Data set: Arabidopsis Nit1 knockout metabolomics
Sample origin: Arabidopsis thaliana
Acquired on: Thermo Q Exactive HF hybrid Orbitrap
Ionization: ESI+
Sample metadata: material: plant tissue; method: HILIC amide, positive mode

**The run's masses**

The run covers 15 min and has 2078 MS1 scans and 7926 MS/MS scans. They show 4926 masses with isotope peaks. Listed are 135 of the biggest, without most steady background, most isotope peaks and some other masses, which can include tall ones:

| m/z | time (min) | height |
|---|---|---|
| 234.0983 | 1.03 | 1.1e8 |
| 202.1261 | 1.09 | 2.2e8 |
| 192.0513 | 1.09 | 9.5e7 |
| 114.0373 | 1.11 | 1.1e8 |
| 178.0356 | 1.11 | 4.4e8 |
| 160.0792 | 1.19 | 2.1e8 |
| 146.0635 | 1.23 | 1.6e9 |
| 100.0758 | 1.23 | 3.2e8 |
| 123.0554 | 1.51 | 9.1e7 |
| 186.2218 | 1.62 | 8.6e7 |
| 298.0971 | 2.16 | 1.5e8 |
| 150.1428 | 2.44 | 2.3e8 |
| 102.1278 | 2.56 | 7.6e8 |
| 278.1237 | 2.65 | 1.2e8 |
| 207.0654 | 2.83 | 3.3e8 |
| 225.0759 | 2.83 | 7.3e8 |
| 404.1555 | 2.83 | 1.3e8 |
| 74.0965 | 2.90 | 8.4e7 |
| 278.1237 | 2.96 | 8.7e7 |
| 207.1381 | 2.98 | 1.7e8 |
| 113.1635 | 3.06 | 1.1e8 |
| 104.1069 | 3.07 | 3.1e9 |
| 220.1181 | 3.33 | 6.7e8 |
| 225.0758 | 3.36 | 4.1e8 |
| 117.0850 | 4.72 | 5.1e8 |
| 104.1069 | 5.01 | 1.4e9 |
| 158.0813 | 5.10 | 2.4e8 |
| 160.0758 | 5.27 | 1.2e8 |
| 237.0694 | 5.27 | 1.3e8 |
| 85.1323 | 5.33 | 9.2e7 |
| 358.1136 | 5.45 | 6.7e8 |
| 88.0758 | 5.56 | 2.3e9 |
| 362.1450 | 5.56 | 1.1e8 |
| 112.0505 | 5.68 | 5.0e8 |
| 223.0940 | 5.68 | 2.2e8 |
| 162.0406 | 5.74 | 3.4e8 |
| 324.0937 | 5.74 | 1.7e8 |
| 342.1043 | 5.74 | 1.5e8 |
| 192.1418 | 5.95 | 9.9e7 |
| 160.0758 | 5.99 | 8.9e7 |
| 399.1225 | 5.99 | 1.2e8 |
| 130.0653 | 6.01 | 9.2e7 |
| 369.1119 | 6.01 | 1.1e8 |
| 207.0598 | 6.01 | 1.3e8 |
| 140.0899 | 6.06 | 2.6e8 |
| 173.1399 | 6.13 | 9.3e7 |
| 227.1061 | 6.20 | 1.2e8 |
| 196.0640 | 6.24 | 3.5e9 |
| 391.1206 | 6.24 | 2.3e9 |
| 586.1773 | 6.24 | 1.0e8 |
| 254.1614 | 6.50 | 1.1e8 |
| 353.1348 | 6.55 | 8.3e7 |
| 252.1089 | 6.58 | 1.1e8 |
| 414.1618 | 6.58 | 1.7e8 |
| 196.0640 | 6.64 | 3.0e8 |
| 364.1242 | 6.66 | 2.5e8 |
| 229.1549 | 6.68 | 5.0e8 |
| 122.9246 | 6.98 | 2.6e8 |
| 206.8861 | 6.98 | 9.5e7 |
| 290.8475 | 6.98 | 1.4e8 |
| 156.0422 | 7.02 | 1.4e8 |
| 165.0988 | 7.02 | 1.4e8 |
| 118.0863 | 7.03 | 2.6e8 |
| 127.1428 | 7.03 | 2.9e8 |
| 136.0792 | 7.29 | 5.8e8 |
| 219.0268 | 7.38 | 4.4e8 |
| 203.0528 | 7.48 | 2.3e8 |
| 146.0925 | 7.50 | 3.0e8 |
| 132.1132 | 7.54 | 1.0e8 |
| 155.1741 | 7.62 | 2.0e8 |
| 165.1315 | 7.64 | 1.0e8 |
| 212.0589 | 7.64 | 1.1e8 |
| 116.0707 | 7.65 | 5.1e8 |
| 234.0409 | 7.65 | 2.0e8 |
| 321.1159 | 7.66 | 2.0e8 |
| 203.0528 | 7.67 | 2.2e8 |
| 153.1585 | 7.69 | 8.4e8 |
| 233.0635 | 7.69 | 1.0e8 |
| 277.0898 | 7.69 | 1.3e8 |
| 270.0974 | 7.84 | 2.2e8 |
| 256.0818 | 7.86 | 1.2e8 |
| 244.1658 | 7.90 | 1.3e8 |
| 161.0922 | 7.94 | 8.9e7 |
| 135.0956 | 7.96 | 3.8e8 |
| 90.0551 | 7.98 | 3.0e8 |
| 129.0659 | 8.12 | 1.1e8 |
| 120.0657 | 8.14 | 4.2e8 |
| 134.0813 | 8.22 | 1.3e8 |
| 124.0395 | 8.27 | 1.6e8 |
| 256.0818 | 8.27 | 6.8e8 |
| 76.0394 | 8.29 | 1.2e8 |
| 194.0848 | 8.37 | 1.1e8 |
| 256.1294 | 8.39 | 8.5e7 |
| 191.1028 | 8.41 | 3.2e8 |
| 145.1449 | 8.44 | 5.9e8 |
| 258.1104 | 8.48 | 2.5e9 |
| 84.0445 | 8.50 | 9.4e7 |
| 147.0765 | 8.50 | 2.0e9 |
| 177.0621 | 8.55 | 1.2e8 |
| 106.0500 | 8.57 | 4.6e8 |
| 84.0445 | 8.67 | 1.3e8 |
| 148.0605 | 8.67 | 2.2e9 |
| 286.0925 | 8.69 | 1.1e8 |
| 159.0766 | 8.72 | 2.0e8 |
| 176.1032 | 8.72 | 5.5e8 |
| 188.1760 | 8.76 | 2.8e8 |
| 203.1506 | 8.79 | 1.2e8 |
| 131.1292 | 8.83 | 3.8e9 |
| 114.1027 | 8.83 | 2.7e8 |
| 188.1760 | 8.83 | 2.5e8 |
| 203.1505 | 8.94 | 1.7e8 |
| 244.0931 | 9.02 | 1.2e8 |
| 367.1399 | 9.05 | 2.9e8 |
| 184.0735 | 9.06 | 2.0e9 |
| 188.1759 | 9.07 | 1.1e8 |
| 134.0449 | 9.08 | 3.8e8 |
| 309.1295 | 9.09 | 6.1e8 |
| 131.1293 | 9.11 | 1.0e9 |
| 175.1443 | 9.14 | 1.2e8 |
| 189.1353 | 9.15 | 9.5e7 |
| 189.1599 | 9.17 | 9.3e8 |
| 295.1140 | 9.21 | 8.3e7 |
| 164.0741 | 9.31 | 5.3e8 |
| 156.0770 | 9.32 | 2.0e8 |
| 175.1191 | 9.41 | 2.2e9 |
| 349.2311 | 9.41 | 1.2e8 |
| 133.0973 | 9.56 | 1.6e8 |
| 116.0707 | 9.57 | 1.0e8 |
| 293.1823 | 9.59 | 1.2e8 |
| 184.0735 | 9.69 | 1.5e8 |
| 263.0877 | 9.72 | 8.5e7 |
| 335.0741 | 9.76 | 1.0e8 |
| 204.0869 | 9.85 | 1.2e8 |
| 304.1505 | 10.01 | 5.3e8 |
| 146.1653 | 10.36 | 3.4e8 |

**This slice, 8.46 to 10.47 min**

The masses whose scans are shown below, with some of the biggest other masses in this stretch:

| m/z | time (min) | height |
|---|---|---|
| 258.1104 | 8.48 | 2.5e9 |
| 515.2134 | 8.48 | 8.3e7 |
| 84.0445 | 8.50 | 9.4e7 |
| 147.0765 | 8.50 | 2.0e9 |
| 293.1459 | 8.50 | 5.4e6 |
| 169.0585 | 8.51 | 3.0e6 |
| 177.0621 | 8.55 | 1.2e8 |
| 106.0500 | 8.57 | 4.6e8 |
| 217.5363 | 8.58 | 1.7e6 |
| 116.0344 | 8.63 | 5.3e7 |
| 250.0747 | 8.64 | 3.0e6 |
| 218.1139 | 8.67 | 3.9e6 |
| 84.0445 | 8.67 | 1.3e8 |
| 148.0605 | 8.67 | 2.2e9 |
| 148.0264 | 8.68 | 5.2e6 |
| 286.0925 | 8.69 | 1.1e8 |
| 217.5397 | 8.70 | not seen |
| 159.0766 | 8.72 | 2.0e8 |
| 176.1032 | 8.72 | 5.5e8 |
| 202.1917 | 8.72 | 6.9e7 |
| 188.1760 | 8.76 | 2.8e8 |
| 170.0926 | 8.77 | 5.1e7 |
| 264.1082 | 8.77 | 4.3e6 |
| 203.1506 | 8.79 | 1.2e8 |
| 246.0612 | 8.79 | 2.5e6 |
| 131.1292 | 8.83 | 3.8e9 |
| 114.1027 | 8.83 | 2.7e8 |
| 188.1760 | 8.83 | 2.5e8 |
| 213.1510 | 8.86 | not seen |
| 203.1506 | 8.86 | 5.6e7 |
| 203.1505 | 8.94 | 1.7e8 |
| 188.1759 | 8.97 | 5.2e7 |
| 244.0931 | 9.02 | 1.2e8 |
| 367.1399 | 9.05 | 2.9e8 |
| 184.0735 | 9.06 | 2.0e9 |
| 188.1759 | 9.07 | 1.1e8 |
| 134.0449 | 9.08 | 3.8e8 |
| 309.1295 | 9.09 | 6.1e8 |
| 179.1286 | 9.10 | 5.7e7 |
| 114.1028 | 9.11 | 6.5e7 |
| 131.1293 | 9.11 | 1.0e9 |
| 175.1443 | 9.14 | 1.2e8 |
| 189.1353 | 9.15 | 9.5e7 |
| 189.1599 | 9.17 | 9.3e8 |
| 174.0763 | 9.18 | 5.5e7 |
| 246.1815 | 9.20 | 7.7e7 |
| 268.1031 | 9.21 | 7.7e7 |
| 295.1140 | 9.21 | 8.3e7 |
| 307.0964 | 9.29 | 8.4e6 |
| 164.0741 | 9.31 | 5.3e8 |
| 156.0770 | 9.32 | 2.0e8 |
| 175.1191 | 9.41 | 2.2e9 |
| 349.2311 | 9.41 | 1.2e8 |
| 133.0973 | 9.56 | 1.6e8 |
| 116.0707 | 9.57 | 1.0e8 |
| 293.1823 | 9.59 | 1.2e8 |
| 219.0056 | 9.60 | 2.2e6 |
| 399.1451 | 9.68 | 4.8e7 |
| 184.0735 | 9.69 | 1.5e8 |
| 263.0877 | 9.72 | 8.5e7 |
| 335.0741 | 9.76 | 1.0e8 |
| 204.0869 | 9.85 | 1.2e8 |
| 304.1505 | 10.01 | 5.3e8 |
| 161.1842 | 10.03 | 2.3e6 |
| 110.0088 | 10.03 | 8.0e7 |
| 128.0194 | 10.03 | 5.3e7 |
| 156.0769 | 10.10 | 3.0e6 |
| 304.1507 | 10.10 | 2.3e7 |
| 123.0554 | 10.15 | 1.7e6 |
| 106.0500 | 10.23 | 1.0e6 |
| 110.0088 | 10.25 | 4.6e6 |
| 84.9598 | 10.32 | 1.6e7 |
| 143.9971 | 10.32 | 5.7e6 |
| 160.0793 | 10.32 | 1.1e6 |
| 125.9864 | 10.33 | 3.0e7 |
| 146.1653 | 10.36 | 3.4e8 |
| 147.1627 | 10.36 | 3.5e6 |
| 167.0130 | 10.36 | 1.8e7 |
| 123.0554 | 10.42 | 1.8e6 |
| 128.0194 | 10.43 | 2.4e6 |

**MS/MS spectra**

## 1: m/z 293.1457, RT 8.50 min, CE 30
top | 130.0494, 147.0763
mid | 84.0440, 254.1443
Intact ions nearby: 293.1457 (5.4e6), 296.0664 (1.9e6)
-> The ion is C10H21N4O6+. Estimated probability 1.00. Likely class: Carboxylic acids and derivatives.
Peak assignments:
84.0440: C4H6NO+
130.0494: C5H8NO3+ (C5H13N3O3 lost)
147.0763: C5H11N2O3+ (C5H10N2O3 lost)

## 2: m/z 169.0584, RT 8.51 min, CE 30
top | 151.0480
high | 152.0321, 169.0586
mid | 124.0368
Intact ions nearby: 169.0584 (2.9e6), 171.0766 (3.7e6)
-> [M+Na]+ of C5H10N2O3: Glutamine, NC(=O)CCC(N)C(=O)O. Estimated probability 0.94. Likely class: Carboxylic acids and derivatives.
Peak assignments:
124.0368: C4H7NNaO2+ (CH3NO lost)
151.0480: C5H8N2NaO2+ (H2O lost)
152.0321: C5H7NNaO3+ (NH3 lost)
169.0586: precursor
Candidates for C5H10N2O3 [M+Na]+, with the chance of each:
Glutamine, NC(=O)CCC(N)C(=O)O (94%)
none of these (6%)

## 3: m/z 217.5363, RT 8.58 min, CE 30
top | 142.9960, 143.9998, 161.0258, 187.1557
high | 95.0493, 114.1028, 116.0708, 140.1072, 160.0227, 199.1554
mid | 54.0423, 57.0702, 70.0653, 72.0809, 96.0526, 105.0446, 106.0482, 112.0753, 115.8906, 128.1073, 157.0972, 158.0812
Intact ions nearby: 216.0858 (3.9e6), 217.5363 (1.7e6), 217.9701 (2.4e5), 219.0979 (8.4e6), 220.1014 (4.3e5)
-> Unassigned.

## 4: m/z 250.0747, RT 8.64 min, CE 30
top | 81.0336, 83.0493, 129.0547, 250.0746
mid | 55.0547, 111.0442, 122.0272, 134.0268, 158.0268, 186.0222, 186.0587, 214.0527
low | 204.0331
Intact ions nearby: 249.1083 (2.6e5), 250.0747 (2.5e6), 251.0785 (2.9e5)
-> Likely formula C9H15NO5S ([M+H]+, ion C9H16NO5S+). Estimated probability 0.74. Likely class: Carboxylic acids and derivatives.
Peak assignments:
55.0547: C4H7+ (C5H9NO5S lost)
81.0336: C5H5O+ (C4H11NO4S lost)
83.0493: C5H7O+ (C4H9NO4S lost)
111.0442: C6H7O2+ (C3H9NO3S lost)
122.0272: C3H8NO2S+ (C6H8O3 lost)
129.0547: C6H9O3+ (C3H7NO2S lost)
134.0268: C4H8NO2S+ (C5H8O3 lost)
158.0268: C6H8NO2S+ (C3H8O3 lost)
186.0222: C7H8NO3S+
186.0587: C8H12NO2S+ (CH2O2 + H2O lost)
204.0331: C7H10NO4S+ (C2H6O lost)
214.0527: C9H12NO3S+ (2 H2O lost)
250.0746: precursor

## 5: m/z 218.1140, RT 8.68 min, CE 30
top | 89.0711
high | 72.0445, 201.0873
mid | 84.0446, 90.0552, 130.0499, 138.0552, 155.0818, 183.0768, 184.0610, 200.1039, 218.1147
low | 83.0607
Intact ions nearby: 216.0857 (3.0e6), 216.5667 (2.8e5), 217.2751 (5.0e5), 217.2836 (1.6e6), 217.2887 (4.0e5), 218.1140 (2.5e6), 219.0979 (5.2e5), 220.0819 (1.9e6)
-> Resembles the [M+H]+ spectrum of gamma-Glutamylglutamine (NC(=O)CCC(NC(=O)CCC(N)C(=O)O)C(=O)O, m/z 276.1190); the precursor differs by -C2H2O2. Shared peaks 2, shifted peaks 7. Ion C8H16N3O4+, neutral C8H15N3O4. The link is tentative.
Peak assignments:
72.0445: C3H6NO+ (C5H10N2O3 lost)
84.0446: C4H6NO+ (C4H10N2O3 lost)
89.0711: C3H9N2O+ (C5H7NO3 lost)
90.0552: C3H8NO2+ (C5H8N2O2 lost)
130.0499: C5H8NO3+ (C3H8N2O lost)
138.0552: C7H8NO2+
155.0818: C7H11N2O2+ (CH5NO2 lost)
183.0768: C8H11N2O3+ (H2O + NH3 lost)
201.0873: C8H13N2O4+ (NH3 lost)
218.1147: precursor

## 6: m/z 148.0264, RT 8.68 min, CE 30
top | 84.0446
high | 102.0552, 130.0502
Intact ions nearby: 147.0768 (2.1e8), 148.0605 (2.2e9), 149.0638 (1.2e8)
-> By mass alone: 84.0446 C4H6NO+. Often a marker: 84.0446 (glutamate or glutamine fragment); isomers are possible. The spectrum may be mixed.

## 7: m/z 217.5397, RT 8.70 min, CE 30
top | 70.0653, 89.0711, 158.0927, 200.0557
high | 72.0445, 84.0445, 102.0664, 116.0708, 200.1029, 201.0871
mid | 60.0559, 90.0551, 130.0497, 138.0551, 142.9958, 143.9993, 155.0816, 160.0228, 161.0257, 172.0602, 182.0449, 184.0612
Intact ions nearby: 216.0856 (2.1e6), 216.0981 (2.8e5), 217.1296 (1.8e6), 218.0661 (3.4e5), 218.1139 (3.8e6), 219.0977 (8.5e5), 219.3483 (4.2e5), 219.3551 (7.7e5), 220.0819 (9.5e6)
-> No annotation.

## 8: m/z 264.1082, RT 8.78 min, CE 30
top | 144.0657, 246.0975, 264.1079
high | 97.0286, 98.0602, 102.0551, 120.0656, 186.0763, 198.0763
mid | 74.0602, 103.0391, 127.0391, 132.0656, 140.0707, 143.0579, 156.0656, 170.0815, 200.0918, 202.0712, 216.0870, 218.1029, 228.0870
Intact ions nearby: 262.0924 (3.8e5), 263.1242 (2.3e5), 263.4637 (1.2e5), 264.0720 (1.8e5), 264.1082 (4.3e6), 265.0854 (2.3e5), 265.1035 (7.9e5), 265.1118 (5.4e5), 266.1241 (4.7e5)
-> The ion is C10H18NO7+. Estimated probability 0.98.
Peak assignments:
74.0602: C3H8NO+ (C7H10O6 lost)
97.0286: C5H5O2+ (C5H13NO5 lost)
98.0602: C5H8NO+ (C5H10O6 lost)
102.0551: C4H8NO2+ (C6H10O5 lost)
103.0391: C4H7O3+ (C6H11NO4 lost)
120.0656: C4H10NO3+ (C6H8O4 lost)
127.0391: C6H7O3+ (C4H11NO4 lost)
132.0656: C5H10NO3+ (C5H8O4 lost)
140.0707: C7H10NO2+ (C3H8O5 lost)
144.0657: C6H10NO3+ (C4H8O4 lost)
156.0656: C7H10NO3+ (C3H8O4 lost)
170.0815: C8H12NO3+ (C2H6O4 lost)
186.0763: C8H12NO4+ (C2H6O3 lost)
198.0763: C9H12NO4+
200.0918: C9H14NO4+ (CH2O2 + H2O lost)
202.0712: C8H12NO5+ (C2H6O2 lost)
216.0870: C9H14NO5+ (CH4O2 lost)
218.1029: C9H16NO5+ (CH2O2 lost)
228.0870: C10H14NO5+ (2 H2O lost)
246.0975: C10H16NO6+ (H2O lost)
264.1079: precursor

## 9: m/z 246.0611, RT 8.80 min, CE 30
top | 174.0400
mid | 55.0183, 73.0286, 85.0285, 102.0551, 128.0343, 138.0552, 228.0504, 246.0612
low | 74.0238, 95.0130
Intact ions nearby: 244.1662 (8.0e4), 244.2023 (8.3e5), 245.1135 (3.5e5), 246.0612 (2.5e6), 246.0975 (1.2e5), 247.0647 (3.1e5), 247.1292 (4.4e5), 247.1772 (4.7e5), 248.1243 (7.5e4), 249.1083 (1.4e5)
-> The ion is C9H12NO7+. Estimated probability 0.99.
Peak assignments:
55.0183: C3H3O+ (C6H9NO6 lost)
73.0286: C3H5O2+ (C6H7NO5 lost)
74.0238: C2H4NO2+ (C7H8O5 lost)
85.0285: C4H5O2+ (C5H7NO5 lost)
95.0130: C5H3O2+ (C4H9NO5 lost)
102.0551: C4H8NO2+ (C5H4O5 lost)
128.0343: C5H6NO3+ (C4H6O4 lost)
138.0552: C7H8NO2+ (C2H4O5 lost)
174.0400: C6H8NO5+ (C3H4O2 lost)
228.0504: C9H10NO6+ (H2O lost)
246.0612: precursor

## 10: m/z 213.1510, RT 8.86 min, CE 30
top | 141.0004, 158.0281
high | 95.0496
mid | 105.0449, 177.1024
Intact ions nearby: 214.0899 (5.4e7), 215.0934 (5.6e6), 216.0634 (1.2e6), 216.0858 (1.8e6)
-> Unassigned.

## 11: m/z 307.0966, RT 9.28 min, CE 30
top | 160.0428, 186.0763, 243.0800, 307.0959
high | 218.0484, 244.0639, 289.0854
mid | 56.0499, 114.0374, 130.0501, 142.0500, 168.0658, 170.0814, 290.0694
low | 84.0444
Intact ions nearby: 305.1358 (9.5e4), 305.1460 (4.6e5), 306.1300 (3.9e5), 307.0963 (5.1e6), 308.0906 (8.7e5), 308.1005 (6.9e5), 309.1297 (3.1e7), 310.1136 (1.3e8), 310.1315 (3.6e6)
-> Best ion formula, uncertain: C11H19N2O6S+. Estimated probability 0.52.
Peak assignments:
56.0499: C3H6N+
84.0444: C4H6NO+
114.0374: C5H8NS+ (C6H11NO6 lost)
130.0501: C5H8NO3+ (C6H11NO3S lost)
142.0500: C6H8NO3+ (C5H11NO3S lost)
160.0428: C6H10NO2S+ (C5H9NO4 lost)
168.0658: C8H10NO3+ (C3H9NO3S lost)
170.0814: C8H12NO3+ (C3H7NO3S lost)
186.0763: C8H12NO4+ (C3H7NO2S lost)
218.0484: C8H12NO4S+ (C3H7NO2 lost)
243.0800: C10H15N2O3S+ (CH2O2 + H2O lost)
244.0639: C10H14NO4S+ (CH5NO2 lost)
289.0854: C11H17N2O5S+ (H2O lost)
290.0694: C11H16NO6S+ (NH3 lost)
307.0959: precursor

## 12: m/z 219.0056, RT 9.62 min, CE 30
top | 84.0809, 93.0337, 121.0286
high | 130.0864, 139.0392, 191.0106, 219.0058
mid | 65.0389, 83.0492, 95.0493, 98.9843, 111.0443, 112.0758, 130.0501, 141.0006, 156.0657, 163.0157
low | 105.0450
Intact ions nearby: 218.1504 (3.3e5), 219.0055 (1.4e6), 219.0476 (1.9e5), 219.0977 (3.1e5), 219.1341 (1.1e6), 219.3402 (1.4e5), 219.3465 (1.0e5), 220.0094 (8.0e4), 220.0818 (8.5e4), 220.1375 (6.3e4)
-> Precursor loses CO to 191.0106, HPO3 to 139.0392, H3PO4 to 121.0286. By mass alone: 139.0392 C7H7O3+, 111.0443 C6H7O2+, 95.0493 C6H7O+, 93.0337 C6H5O+, 83.0492 C5H7O+, 65.0389 C5H5+. The spectrum may be mixed.

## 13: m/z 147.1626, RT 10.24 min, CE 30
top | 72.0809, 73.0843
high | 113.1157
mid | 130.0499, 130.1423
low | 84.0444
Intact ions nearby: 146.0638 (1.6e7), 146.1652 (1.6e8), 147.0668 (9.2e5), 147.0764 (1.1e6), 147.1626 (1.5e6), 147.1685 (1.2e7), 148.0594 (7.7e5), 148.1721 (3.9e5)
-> By mass alone: 72.0809 C4H10N+. The spectrum may be mixed.

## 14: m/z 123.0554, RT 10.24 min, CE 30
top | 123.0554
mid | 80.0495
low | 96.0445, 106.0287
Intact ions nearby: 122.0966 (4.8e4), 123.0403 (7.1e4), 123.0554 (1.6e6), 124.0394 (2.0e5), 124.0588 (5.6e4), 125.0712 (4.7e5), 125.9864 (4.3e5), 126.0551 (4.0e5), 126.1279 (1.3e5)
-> Likely Nicotinamide, NC(=O)c1cccnc1 (C6H6N2O, [M+H]+). Estimated probability 0.75. Likely class: Pyridines and derivatives.
Peak assignments:
80.0495: C5H6N+ (HNCO lost)
96.0445: C5H6NO+ (HCN lost)
106.0287: C6H4NO+ (NH3 lost)
123.0554: precursor
Candidates for C6H6N2O [M+H]+, with the chance of each:
Nicotinamide, NC(=O)c1cccnc1 (75%)
none of these (25%)

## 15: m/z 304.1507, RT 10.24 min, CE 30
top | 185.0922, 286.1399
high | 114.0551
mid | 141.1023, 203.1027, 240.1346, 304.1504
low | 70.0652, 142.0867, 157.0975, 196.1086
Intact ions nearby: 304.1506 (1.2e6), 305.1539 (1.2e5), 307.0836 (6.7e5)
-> Likely Nicotianamine, NC(CCNC(CCN1CCC1C(=O)O)C(=O)O)C(=O)O (C12H21N3O6, [M+H]+). Estimated probability 0.76. Likely class: Carboxylic acids and derivatives.
Peak assignments:
70.0652: C4H8N+
114.0551: C5H8NO2+ from *CN1CCC1C(=O)O
141.1023: C7H13N2O+ (C5H9NO5 lost)
142.0867: C7H12NO2+ (C5H10N2O4 lost)
157.0975: C7H13N2O2+ (C5H9NO4 lost)
185.0922: C8H13N2O3+ (C4H9NO3 lost)
196.1086: C9H14N3O2+ (C3H8O4 lost)
203.1027: C8H15N2O4+ (C4H7NO2 lost)
240.1346: C11H18N3O3+ (CH2O2 + H2O lost)
286.1399: C12H20N3O5+ (H2O lost)
304.1504: precursor
Candidates for C12H21N3O6 [M+H]+, with the chance of each:
Nicotianamine, NC(CCNC(CCN1CCC1C(=O)O)C(=O)O)C(=O)O (76%)
none of these (24%)

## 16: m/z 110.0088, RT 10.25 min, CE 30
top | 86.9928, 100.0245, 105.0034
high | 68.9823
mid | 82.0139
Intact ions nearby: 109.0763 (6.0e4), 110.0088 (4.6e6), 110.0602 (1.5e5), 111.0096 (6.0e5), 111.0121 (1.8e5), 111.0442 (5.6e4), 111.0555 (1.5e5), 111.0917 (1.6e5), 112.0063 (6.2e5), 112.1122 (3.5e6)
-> Probably not a sample metabolite as such: magnesium adduct ion, MgC3H4NO2+. Estimated probability 0.97.

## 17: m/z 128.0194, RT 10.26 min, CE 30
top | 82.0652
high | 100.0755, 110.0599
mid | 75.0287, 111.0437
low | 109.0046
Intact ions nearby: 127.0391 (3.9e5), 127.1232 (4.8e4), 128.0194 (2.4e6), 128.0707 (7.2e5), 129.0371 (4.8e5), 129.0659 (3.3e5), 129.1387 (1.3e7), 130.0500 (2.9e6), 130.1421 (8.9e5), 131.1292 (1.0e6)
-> Likely inorganic or metal-containing ion. This scan alone may not settle the call. Estimated probability 0.78.

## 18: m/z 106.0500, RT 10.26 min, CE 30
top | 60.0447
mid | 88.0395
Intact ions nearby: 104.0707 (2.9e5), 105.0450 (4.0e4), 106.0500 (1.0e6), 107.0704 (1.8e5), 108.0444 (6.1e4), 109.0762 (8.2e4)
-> [M+H]+ of C3H7NO3; best candidate, uncertain: SERINE, NC(CO)C(=O)O. Estimated probability 0.62. Likely class: Carboxylic acids and derivatives.
Peak assignments:
60.0447: C2H6NO+ (CH2O2 lost)
88.0395: C3H6NO2+ (H2O lost)
Candidates for C3H7NO3 [M+H]+, with the chance of each:
SERINE, NC(CO)C(=O)O (62%)
none of these (38%)

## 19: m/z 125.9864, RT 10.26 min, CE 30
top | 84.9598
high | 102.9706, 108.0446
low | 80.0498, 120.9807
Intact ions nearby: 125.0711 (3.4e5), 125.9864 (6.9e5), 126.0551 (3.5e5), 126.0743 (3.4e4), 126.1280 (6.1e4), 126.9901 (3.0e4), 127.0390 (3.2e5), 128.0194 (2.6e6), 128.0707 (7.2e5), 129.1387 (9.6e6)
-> Probably not a sample metabolite as such: calcium adduct ion, CaC3H4NO2+. Estimated probability 0.65.

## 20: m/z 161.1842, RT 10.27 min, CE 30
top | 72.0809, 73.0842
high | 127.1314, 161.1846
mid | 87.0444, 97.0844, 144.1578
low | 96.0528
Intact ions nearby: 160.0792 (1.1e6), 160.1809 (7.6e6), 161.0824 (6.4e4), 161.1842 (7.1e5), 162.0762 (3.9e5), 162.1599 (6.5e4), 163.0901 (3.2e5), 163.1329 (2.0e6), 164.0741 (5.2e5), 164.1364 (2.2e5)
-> Likely sym-homospermidine, NCCCCNCCCCN (C8H21N3, [M+H]+). Estimated probability 0.76. Likely class: Organonitrogen compounds. What was isolated is the M+1 isotope of that ion.

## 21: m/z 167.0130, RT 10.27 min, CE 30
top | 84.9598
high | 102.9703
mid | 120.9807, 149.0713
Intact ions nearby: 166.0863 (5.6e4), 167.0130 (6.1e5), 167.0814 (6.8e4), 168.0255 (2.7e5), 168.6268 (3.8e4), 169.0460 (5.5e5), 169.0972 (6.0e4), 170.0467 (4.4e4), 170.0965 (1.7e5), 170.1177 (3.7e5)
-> Likely inorganic or metal-containing ion. Estimated probability 0.80.

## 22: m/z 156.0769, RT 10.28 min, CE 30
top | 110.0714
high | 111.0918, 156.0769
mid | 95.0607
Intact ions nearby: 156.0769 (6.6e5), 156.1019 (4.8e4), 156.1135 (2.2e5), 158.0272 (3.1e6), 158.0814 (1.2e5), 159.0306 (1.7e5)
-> Likely histidine, NC(Cc1c[nH]cn1)C(=O)O (C6H9N3O2, [M+H]+). Estimated probability 0.78. Likely class: Carboxylic acids and derivatives.
Peak assignments:
95.0607: C5H7N2+ (CH3NO2 lost)
110.0714: C5H8N3+ histidine immonium
156.0769: precursor
Candidates for C6H9N3O2 [M+H]+, with the chance of each:
histidine, NC(Cc1c[nH]cn1)C(=O)O (78%)
none of these (22%)

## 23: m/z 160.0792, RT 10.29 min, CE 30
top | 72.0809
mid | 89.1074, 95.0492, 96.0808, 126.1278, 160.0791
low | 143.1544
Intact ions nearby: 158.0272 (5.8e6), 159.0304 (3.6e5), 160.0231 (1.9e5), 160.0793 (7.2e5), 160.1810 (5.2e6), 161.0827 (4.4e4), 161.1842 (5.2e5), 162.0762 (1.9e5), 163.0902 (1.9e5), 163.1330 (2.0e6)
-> Likely 6-methylsulfinylhexanenitrile, C[S+]([O-])CCCCCC#N (C7H13NOS, [M+H]+). Estimated probability 0.71. The spectrum may be mixed.
Peak assignments:
72.0809: C4H10N+ (C3H4OS lost)
95.0492: C6H7O+
96.0808: C6H10N+ from *CCCCCC#N
160.0791: precursor
Candidates for C7H13NOS [M+H]+, with the chance of each:
6-methylsulfinylhexanenitrile, C[S+]([O-])CCCCCC#N (71%)
none of these (29%)

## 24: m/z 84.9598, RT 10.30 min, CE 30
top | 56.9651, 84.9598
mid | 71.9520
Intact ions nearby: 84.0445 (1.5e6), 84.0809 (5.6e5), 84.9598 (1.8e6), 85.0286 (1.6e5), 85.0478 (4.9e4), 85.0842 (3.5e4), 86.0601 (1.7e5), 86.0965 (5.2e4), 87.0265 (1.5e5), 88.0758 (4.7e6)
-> Likely inorganic or metal-containing ion. Estimated probability 0.80.

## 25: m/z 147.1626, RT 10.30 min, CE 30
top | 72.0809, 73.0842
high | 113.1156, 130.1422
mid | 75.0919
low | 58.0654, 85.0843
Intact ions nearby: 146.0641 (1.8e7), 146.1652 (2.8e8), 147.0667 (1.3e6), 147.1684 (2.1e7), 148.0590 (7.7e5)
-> By mass alone: 75.0919 C3H11N2+. The spectrum may be mixed.

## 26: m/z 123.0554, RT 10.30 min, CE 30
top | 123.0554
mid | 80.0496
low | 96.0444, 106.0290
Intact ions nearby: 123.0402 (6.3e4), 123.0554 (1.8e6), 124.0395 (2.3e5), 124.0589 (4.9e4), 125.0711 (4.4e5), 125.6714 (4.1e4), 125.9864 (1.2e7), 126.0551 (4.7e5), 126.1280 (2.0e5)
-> Likely Nicotinamide, NC(=O)c1cccnc1 (C6H6N2O, [M+H]+). Estimated probability 0.75. Likely class: Pyridines and derivatives.
Peak assignments:
80.0496: C5H6N+ (HNCO lost)
96.0444: C5H6NO+ (HCN lost)
106.0290: C6H4NO+ (NH3 lost)
123.0554: precursor
Candidates for C6H6N2O [M+H]+, with the chance of each:
Nicotinamide, NC(=O)c1cccnc1 (75%)
none of these (25%)

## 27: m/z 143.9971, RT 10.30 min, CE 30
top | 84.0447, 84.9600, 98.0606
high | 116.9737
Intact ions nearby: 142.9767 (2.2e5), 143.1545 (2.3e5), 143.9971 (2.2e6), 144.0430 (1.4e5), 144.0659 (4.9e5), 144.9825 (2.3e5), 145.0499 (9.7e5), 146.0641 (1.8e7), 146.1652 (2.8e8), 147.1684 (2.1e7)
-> Likely inorganic or metal-containing ion. This scan alone may not settle the call. Estimated probability 0.78.

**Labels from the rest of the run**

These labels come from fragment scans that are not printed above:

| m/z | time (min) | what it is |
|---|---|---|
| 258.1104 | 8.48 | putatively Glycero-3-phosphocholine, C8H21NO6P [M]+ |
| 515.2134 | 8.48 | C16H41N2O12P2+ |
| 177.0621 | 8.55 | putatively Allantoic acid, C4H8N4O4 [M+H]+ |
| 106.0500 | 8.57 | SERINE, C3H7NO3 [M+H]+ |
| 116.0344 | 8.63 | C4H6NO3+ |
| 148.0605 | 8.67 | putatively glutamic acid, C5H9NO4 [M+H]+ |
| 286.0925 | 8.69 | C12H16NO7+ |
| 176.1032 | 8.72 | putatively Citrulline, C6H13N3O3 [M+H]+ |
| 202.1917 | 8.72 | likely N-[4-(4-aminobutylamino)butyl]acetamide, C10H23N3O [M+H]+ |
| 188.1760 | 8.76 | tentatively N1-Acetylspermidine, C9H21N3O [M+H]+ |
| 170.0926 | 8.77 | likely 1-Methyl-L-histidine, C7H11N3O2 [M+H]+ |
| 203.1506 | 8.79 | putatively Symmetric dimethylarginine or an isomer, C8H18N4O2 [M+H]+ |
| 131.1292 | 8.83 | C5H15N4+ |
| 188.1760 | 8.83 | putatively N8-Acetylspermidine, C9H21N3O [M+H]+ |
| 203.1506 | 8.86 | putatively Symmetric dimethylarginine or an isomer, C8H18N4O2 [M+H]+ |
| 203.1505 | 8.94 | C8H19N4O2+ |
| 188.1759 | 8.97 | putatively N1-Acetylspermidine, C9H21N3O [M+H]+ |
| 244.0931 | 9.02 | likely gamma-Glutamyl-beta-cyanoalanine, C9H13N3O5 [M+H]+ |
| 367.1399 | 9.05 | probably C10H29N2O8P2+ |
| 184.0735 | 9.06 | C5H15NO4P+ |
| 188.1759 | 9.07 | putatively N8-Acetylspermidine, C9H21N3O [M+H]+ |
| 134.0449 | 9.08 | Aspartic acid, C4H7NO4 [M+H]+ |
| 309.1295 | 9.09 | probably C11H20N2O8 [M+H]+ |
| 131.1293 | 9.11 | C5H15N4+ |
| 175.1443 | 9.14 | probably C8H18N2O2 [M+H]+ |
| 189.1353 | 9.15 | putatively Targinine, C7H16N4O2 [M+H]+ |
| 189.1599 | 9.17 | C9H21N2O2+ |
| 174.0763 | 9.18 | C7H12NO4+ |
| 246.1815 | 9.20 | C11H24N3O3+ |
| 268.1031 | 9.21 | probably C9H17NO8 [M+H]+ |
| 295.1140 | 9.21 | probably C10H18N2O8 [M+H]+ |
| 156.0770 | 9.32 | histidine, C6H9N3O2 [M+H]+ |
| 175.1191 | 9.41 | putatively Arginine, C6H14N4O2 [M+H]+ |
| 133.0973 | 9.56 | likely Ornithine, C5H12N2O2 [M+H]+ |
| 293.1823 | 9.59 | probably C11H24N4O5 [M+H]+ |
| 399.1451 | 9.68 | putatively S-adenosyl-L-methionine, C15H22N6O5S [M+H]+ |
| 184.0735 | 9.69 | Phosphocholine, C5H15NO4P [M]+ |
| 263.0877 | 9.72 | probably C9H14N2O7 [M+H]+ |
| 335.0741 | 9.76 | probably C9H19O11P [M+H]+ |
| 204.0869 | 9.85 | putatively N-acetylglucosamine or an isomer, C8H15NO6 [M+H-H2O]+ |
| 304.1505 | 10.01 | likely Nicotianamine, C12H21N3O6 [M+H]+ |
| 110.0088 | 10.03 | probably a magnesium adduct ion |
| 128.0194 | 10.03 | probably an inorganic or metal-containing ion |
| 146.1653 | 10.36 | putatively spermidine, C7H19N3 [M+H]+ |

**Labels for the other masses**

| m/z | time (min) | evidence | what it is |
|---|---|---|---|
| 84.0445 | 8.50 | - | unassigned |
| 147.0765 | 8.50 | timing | probably [M+H]+ of the molecule that gives 169.0585 (Glutamine) |
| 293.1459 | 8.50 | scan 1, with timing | probably [2M+H]+ of the molecule that gives 169.0585 (Glutamine) |
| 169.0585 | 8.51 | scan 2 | Glutamine, C5H10N2O3 [M+Na]+ |
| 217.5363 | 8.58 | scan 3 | unassigned |
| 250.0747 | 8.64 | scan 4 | probably C9H15NO5S [M+H]+ |
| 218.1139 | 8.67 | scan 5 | probably C8H15N3O4 [M+H]+ |
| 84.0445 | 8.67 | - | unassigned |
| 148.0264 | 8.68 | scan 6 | unassigned |
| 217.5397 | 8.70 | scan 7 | unassigned |
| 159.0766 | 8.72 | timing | probably [M+H-NH3]+ of the molecule that gives 176.1032 (putatively Citrulline) |
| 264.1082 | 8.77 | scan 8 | C10H18NO7+ |
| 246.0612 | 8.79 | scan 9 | C9H12NO7+ |
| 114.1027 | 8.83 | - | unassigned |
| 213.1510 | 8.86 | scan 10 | unassigned |
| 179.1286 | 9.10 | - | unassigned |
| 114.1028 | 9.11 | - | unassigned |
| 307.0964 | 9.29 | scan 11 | tentatively C11H19N2O6S+ |
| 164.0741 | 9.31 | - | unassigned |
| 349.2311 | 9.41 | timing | probably [2M+H]+ of the molecule that gives 175.1191 (putatively Arginine) |
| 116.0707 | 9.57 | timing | probably [M+H-NH3]+ of the molecule that gives 133.0973 (likely Ornithine) |
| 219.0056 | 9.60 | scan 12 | unassigned |
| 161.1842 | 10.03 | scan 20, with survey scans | probably an isotope peak of 160.1810 |
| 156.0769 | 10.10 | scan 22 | likely histidine, C6H9N3O2 [M+H]+ |
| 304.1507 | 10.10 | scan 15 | likely Nicotianamine, C12H21N3O6 [M+H]+ |
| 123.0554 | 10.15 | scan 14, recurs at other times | likely Nicotinamide, C6H6N2O [M+H]+ (perhaps background, or a peak's tail) |
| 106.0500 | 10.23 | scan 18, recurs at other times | tentatively SERINE, C3H7NO3 [M+H]+ (perhaps background, or a peak's tail) |
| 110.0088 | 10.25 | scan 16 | probably a magnesium adduct ion |
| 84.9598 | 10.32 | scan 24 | probably an inorganic or metal-containing ion |
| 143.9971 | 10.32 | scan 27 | probably an inorganic or metal-containing ion |
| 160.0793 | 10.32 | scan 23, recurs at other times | likely 6-methylsulfinylhexanenitrile, C7H13NOS [M+H]+ (the spectrum may be mixed) (perhaps background, or a peak's tail) |
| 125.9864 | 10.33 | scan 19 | probably a calcium adduct ion |
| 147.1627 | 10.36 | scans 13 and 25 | unassigned |
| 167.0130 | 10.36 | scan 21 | probably an inorganic or metal-containing ion |
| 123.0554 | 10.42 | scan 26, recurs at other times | likely Nicotinamide, C6H6N2O [M+H]+ (perhaps background, or a peak's tail) |
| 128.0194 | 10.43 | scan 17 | probably an inorganic or metal-containing ion |

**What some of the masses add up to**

- At 8.51 min, 3 masses probably come from one molecule, Glutamine (C5H10N2O3): 169.0585 [M+Na]+, 147.0765 [M+H]+ and 293.1459 [2M+H]+.
- At 8.72 min, 2 masses probably come from one molecule, putatively Citrulline (C6H13N3O3): 176.1032 [M+H]+ and 159.0766 [M+H-NH3]+.
- At 9.41 min, 2 masses probably come from one molecule, putatively Arginine (C6H14N4O2): 175.1191 [M+H]+ and 349.2311 [2M+H]+.
- At 9.56 min, 2 masses probably come from one molecule, likely Ornithine (C5H12N2O2): 133.0973 [M+H]+ and 116.0707 [M+H-NH3]+.